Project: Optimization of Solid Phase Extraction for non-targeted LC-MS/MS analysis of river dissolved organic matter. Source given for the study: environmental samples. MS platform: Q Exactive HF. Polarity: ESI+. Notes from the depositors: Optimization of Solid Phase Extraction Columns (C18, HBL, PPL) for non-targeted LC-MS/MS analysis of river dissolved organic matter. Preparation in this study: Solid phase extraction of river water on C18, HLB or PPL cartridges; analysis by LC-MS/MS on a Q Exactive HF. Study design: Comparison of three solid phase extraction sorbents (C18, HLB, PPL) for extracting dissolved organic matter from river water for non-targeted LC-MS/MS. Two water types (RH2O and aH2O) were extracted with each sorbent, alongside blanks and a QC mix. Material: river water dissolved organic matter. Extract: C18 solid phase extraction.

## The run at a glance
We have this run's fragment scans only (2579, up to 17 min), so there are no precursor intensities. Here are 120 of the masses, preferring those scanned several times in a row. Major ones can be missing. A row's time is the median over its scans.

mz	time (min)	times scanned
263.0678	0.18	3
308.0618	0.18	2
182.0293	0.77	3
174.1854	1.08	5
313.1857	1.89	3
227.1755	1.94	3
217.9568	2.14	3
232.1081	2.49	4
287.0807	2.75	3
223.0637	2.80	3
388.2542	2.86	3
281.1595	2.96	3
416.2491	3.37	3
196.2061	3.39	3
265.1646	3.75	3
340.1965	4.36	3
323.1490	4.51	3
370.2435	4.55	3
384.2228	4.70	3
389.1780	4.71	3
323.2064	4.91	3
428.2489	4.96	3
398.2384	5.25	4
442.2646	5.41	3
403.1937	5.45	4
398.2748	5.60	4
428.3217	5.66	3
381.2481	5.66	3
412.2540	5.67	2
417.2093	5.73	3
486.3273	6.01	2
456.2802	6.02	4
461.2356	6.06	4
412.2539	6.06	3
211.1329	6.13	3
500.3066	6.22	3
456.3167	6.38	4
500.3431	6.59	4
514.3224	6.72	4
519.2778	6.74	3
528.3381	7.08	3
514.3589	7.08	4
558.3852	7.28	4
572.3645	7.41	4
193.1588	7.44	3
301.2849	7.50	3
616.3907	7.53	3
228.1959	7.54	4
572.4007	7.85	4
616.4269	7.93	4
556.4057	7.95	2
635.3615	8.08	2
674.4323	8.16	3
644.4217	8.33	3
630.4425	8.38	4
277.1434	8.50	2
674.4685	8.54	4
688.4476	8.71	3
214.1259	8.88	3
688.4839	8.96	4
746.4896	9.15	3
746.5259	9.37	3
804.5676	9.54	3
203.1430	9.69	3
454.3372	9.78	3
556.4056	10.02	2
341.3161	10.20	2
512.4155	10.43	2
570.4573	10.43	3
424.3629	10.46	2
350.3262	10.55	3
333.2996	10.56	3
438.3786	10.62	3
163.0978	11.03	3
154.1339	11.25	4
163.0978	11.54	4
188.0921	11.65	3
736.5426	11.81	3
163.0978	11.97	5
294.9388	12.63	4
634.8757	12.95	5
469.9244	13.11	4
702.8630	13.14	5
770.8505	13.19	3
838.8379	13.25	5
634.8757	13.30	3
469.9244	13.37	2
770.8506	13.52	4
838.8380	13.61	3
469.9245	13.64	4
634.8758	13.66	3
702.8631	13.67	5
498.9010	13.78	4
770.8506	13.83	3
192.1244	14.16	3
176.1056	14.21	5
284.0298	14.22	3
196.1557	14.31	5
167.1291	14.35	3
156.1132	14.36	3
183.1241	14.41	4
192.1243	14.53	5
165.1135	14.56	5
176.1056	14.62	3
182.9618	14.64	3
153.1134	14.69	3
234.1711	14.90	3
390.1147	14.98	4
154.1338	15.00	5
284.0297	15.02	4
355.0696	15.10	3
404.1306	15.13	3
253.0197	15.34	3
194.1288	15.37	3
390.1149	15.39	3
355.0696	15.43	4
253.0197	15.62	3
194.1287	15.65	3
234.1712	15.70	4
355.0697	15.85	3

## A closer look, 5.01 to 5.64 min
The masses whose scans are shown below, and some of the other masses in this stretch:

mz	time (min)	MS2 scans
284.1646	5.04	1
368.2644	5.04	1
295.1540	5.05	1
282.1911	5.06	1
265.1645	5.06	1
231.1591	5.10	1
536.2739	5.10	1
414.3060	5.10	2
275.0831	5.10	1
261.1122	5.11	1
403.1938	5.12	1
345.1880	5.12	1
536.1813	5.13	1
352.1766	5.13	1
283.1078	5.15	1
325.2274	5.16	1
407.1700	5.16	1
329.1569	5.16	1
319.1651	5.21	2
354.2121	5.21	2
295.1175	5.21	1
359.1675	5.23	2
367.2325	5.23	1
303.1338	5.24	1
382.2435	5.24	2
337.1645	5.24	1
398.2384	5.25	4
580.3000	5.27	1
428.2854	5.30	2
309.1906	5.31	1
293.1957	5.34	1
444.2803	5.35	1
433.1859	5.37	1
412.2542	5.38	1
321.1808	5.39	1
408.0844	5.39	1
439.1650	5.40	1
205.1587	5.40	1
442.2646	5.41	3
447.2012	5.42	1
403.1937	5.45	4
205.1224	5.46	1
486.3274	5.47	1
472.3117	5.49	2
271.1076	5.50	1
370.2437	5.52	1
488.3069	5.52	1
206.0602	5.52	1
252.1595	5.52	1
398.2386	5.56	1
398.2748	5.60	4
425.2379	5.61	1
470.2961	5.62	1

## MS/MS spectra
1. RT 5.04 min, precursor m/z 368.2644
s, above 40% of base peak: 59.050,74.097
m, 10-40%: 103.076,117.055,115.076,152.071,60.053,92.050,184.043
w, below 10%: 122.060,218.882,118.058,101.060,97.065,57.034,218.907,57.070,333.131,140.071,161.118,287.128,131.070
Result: Best ion formula, uncertain: C17H38NO7+.
Assigned peaks:
- 161.118 C8H17O3+
- 152.071 C8H10NO2+
- 140.071 C7H10NO2+
- 122.060 C7H8NO+
- 117.055 C5H9O3+
- 115.076 C6H11O2+
- 103.076 C5H11O2+
- 101.060 C5H9O2+
- 97.065 C6H9O+
- 92.050 C6H6N+
- 74.097 C4H12N+
- 59.050 C3H7O+
- 57.070 C4H9+
- 57.034 C3H5O+

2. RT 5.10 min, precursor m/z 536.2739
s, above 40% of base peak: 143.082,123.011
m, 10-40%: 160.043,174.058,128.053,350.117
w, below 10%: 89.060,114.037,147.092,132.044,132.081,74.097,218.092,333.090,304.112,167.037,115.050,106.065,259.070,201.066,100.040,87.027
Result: Small ions: 147.092 C9H11N2+, 143.082 C6H11N2O2+, 132.081 C9H10N+.

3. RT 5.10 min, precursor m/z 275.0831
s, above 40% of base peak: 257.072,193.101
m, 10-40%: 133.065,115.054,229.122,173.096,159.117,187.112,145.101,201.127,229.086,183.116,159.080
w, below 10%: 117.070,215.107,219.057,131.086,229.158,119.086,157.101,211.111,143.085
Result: Reads as calcium adduct ion (CaC13H17NO3+).

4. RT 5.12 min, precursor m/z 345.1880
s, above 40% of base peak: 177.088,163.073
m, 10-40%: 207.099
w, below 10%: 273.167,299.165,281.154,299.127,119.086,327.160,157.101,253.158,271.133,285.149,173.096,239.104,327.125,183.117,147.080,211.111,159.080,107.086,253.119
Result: Ion C15H30NaO7+, likely [M+Na]+ of C15H30O7; structure open. Another ion of the same compound would help confirm this.
Assigned peaks:
- 273.167 C12H26NaO5+
- 157.101 C12H13+
- 119.086 C9H11+

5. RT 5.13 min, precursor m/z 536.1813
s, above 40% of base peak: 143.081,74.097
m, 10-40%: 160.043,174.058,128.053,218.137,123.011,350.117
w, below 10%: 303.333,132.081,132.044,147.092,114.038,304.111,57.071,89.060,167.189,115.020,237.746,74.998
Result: [M+H]+ of C23H29N5O8S; a weak lead is CCN1CCN(C(=O)NC(C(=O)NC(C(=O)O)C2NC(C(=O)O)C(C)(C)S2)c2ccccc2)C(=O)C1=O or something close to it. Class: Carboxylic acids and derivatives.
Assigned peaks:
- 350.117 C16H20N3O4S+
- 304.111 C15H18N3O2S+
- 174.058 C7H12NO2S+
- 160.043 C6H10NO2S+
- 147.092 C9H11N2+
- 143.081 C6H11N2O2+
- 132.081 C9H10N+
- 132.044 C8H6NO+
- 128.053 C6H10NS+
- 123.011 C3H7O3S+
- 114.038 C5H8NS+
- 89.060 C4H9O2+
- 74.097 C4H12N+
- 57.071 C4H9+

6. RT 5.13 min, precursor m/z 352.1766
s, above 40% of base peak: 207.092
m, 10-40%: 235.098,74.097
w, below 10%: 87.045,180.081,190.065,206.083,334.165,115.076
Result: Ion C19H22N5O2+, likely [M+H]+ of C19H21N5O2; structure open.
Assigned peaks:
- 235.098 C14H11N4+
- 207.092 C14H11N2+
- 190.065 C14H8N+
- 180.081 C13H10N+
- 87.045 C4H7O2+
- 74.097 C4H12N+
Possible structures for C19H21N5O2 [M+H]+ (probability):
- CC(C)C(NCc1ccc(-c2ccccc2-c2nn[nH]n2)cc1)C(=O)O (0.41)
- something else (0.59)

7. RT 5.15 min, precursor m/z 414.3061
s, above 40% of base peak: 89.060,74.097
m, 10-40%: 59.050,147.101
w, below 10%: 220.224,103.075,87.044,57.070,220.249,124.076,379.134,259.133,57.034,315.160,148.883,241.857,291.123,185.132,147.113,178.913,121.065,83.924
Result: Best ion formula, uncertain: C19H44NO8+.
Assigned peaks:
- 147.101 C7H15O3+
- 103.075 C5H11O2+
- 89.060 C4H9O2+
- 87.044 C4H7O2+
- 59.050 C3H7O+
- 57.070 C4H9+
- 57.034 C3H5O+

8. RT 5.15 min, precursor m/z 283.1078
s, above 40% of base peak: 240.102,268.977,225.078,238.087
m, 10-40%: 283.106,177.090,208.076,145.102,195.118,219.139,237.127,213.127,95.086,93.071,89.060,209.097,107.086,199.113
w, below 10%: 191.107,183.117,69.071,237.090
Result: Ion C16H15N2O3+, likely [M+H]+ of C16H14N2O3; structure open.
Assigned peaks:
- 283.106 precursor
- 240.102 C15H14NO2+
- 238.087 C15H12NO2+
- 225.078 C14H11NO2+•
- 209.097 C15H13O+
- 208.076 C14H10NO+
- 195.118 C15H15+
- 183.117 C14H15+
- 107.086 C8H11+
- 93.071 C7H9+
- 69.071 C5H9+
Possible structures for C16H14N2O3 [M+H]+ (probability):
- 3-hydroxy-2-methoxybenzo[b][1]benzazepine-11-carboxamide, COc1cc2c(cc1O)C=Cc1ccccc1N2C(N)=O (0.26)
- 3-hydroxy-4-methoxybenzo[b][1]benzazepine-11-carboxamide, COc1c(O)ccc2c1C=Cc1ccccc1N2C(N)=O (0.03)
- something else (0.71)

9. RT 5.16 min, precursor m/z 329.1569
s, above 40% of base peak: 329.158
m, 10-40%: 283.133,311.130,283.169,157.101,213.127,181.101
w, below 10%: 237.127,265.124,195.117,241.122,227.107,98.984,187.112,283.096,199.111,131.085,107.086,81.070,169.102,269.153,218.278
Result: Best ion formula, uncertain: C14H26NaO7+. This spectrum alone may not be enough to confirm it.

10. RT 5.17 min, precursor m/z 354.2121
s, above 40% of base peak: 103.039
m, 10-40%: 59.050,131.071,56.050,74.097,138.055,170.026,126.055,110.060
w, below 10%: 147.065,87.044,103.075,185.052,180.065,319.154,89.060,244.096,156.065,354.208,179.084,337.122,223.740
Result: Best ion formula, uncertain: C15H32NO8+.
Assigned peaks:
- 354.208 precursor
- 180.065 C9H10NO3+
- 147.065 C6H11O4+
- 138.055 C7H8NO2+
- 131.071 C6H11O3+
- 126.055 C6H8NO2+
- 110.060 C6H8NO+
- 103.075 C5H11O2+
- 103.039 C4H7O3+
- 87.044 C4H7O2+
- 74.097 C4H12N+
- 59.050 C3H7O+
- 56.050 C3H6N+

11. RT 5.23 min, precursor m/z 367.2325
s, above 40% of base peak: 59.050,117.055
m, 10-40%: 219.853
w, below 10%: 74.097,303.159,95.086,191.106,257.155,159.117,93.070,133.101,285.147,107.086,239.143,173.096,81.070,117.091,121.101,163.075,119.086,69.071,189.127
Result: Best ion formula, uncertain: C17H35O8+. Another ion of the same compound would help confirm this.
Assigned peaks:
- 191.106 C12H15O2+
- 189.127 C13H17O+
- 173.096 C12H13O+
- 163.075 C10H11O2+
- 159.117 C12H15+
- 133.101 C10H13+
- 121.101 C9H13+
- 119.086 C9H11+
- 117.091 C6H13O2+
- 117.055 C5H9O3+
- 107.086 C8H11+
- 95.086 C7H11+
- 93.070 C7H9+
- 81.070 C6H9+
- 69.071 C5H9+
- 59.050 C3H7O+

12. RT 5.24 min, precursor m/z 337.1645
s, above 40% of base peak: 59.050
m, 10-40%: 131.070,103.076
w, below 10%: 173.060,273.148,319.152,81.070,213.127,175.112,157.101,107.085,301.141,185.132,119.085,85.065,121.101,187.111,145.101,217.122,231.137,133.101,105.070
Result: Ion C18H25O6+, likely [M+H]+ of C18H24O6; structure open.
Assigned peaks:
- 273.148 C17H21O3+
- 217.122 C14H17O2+
- 213.127 C15H17O+
- 187.111 C13H15O+
- 185.132 C14H17+
- 175.112 C12H15O+
- 173.060 C11H9O2+
- 157.101 C12H13+
- 145.101 C11H13+
- 131.070 C6H11O3+
- 121.101 C9H13+
- 119.085 C9H11+
- 107.085 C8H11+
- 103.076 C5H11O2+
- 85.065 C5H9O+
- 81.070 C6H9+
- 59.050 C3H7O+

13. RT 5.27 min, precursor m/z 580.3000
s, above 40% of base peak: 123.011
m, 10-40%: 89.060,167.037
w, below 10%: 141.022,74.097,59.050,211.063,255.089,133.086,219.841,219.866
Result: Ion C23H50NO13S+, likely [M+NH4]+ of C23H46O13S; structure open.
Assigned peaks:
- 167.037 C5H11O4S+
- 141.022 C3H9O4S+
- 123.011 C3H7O3S+
- 89.060 C4H9O2+
- 59.050 C3H7O+
Possible structures for C23H46O13S [M+NH4]+ (probability):
- CC(C)(C)OC(=O)COCCOCCOCCOCCOCCOCCOCCOCCOS(C)(=O)=O (in silico) (0.16)
- something else (0.84)

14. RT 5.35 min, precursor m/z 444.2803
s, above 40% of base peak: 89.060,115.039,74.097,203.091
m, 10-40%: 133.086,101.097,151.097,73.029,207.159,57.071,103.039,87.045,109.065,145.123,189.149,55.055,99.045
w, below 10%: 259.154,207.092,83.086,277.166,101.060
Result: Best ion formula, uncertain: C19H42NO10+.
Assigned peaks:
- 207.159 C10H23O4+
- 203.091 C9H15O5+
- 189.149 C10H21O3+
- 151.097 C6H15O4+
- 145.123 C8H17O2+
- 133.086 C6H13O3+
- 115.039 C5H7O3+
- 109.065 C7H9O+
- 103.039 C4H7O3+
- 101.097 C6H13O+
- 101.060 C5H9O2+
- 99.045 C5H7O2+
- 89.060 C4H9O2+
- 87.045 C4H7O2+
- 83.086 C6H11+
- 73.029 C3H5O2+
- 57.071 C4H9+
- 55.055 C4H7+

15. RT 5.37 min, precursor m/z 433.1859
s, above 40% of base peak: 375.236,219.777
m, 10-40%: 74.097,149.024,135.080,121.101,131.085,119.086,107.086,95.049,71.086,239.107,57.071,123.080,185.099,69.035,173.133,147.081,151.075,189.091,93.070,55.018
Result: Best ion formula, uncertain: C23H29O8+. This spectrum alone may not be enough to confirm it.
Assigned peaks:
- 239.107 C16H15O2+
- 189.091 C12H13O2+
- 173.133 C13H17+
- 151.075 C9H11O2+
- 149.024 C8H5O3+
- 147.081 C10H11O+
- 135.080 C9H11O+
- 131.085 C10H11+
- 123.080 C8H11O+
- 121.101 C9H13+
- 119.086 C9H11+
- 107.086 C8H11+
- 95.049 C6H7O+
- 93.070 C7H9+
- 71.086 C5H11+
- 57.071 C4H9+
- 55.018 C3H3O+

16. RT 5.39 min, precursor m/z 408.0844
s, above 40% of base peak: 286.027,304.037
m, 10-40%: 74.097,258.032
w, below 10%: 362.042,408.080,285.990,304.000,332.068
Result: Tentatively CCOC(=O)c1c(COCC(=O)O)nc(C)c(C(=O)O)c1-c1ccccc1Cl (C19H18ClNO7, [M+H]+). Class: Benzene and substituted derivatives.
Assigned peaks:
- 408.080 precursor
- 304.037 C15H11ClNO4+
- 286.027 C15H9ClNO3+
- 258.032 C14H9ClNO2+
- 74.097 C4H12N+
Possible structures for C19H18ClNO7 [M+H]+ (probability):
- CCOC(=O)c1c(COCC(=O)O)nc(C)c(C(=O)O)c1-c1ccccc1Cl (0.68)
- CCOC(=O)c1c(C)nc(CO)c(C(=O)OCC(=O)O)c1-c1ccccc1Cl (in silico) (0.03)
- something else (0.29)

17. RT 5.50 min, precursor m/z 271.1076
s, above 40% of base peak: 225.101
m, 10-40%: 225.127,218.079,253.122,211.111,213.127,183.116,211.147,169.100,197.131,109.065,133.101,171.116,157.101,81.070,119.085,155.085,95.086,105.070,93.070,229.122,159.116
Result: Composition C15H15N2O3+; not identified further. Another ion of the same compound would help confirm this.

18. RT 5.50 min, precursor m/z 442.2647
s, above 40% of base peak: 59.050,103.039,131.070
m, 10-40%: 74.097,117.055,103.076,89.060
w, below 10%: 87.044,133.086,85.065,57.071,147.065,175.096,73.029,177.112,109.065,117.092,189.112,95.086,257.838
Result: Composition C19H40NO10+; not identified further. Class: Carboxylic acids and derivatives.
Assigned peaks:
- 133.086 C6H13O3+
- 131.070 C6H11O3+
- 117.055 C5H9O3+
- 103.076 C5H11O2+
- 103.039 C4H7O3+
- 89.060 C4H9O2+
- 87.044 C4H7O2+
- 59.050 C3H7O+

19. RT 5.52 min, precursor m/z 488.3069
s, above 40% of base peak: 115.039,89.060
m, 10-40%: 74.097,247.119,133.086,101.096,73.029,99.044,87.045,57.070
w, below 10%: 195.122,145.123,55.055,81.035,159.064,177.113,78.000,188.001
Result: Composition C21H46NO11+; not identified further.
Assigned peaks:
- 195.122 C8H19O5+
- 177.113 C8H17O4+
- 145.123 C8H17O2+
- 133.086 C6H13O3+
- 115.039 C5H7O3+
- 101.096 C6H13O+
- 99.044 C5H7O2+
- 89.060 C4H9O2+
- 87.045 C4H7O2+
- 73.029 C3H5O2+
- 57.070 C4H9+
- 55.055 C4H7+

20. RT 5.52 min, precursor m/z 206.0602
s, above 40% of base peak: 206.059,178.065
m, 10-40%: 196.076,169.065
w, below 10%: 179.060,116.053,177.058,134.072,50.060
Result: Composition C14H8NO+; not identified further.
Assigned peaks:
- 206.059 precursor
- 178.065 C13H8N+
- 177.058 C13H7N+•

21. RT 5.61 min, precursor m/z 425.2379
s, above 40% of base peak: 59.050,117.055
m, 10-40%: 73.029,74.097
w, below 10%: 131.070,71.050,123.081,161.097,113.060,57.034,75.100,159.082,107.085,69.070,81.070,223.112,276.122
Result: Composition C19H37O10+; not identified further. Another ion of the same compound would help confirm this.
Assigned peaks:
- 117.055 C5H9O3+
- 73.029 C3H5O2+
- 59.050 C3H7O+

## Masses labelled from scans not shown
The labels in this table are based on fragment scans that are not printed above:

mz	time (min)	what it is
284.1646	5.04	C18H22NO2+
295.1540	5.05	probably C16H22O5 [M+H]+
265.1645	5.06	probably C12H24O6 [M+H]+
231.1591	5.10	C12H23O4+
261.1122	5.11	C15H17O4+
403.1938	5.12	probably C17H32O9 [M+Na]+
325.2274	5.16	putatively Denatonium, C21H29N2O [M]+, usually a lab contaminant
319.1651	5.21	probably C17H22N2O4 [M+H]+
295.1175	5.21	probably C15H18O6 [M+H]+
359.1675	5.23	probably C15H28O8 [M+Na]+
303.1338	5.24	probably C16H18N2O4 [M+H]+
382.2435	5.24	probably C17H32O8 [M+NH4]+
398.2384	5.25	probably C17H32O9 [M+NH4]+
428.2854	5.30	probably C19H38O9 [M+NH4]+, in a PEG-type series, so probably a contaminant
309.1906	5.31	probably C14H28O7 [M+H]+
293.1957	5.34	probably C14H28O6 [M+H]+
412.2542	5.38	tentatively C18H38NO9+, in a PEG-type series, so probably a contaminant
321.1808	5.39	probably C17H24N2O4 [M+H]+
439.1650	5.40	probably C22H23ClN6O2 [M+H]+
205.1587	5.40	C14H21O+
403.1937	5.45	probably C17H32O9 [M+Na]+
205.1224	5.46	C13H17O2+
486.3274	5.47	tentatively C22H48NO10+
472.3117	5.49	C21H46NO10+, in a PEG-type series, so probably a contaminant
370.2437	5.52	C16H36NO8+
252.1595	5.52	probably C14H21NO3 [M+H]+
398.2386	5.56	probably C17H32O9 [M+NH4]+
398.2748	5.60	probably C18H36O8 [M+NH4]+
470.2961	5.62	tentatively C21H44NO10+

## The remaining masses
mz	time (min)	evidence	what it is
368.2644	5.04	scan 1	tentatively C17H38NO7+
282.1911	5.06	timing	probably [M+NH4]+ of the molecule that gives 265.1645 (C12H24O6)
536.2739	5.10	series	probably an ethoxylated polymer, one of a series 44.026 Da apart in neutral mass
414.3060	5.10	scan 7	tentatively C19H44NO8+
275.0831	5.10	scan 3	probably a calcium adduct ion
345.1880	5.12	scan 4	probably C15H30O7 [M+Na]+
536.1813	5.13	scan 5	tentatively CCN1CCN(C(=O)NC(C(=O)NC(C(=O)O)C2NC(C(=O)O)C(C)(C)S2)c2ccccc2)C(=O)C1=O or an isomer, C23H29N5O8S [M+H]+
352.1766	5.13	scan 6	probably C19H21N5O2 [M+H]+
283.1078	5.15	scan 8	probably C16H14N2O3 [M+H]+
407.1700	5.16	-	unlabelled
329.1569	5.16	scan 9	tentatively C14H26NaO7+
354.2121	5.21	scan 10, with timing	probably [M+NH4]+ of the molecule that gives 359.1675 (C15H28O8)
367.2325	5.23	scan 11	tentatively C17H35O8+
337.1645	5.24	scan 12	probably C18H24O6 [M+H]+
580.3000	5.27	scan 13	probably C23H46O13S [M+NH4]+, in a PEG-type series, so probably a contaminant
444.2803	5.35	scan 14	tentatively C19H42NO10+
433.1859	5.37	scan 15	tentatively C23H29O8+
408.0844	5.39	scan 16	tentatively CCOC(=O)c1c(COCC(=O)O)nc(C)c(C(=O)O)c1-c1ccccc1Cl, C19H18ClNO7 [M+H]+
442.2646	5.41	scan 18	C19H40NO10+
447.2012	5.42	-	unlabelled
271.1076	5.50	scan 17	probably C15H15N2O3+
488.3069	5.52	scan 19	C21H46NO11+
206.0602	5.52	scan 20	C14H8NO+
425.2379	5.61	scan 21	probably C19H37O10+

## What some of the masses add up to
- At 5.06 min, 2 masses probably come from one molecule, C12H24O6: 265.1645 [M+H]+ and 282.1911 [M+NH4]+.
- At 5.23 min, 2 masses probably come from one molecule, C15H28O8: 359.1675 [M+Na]+ and 354.2121 [M+NH4]+.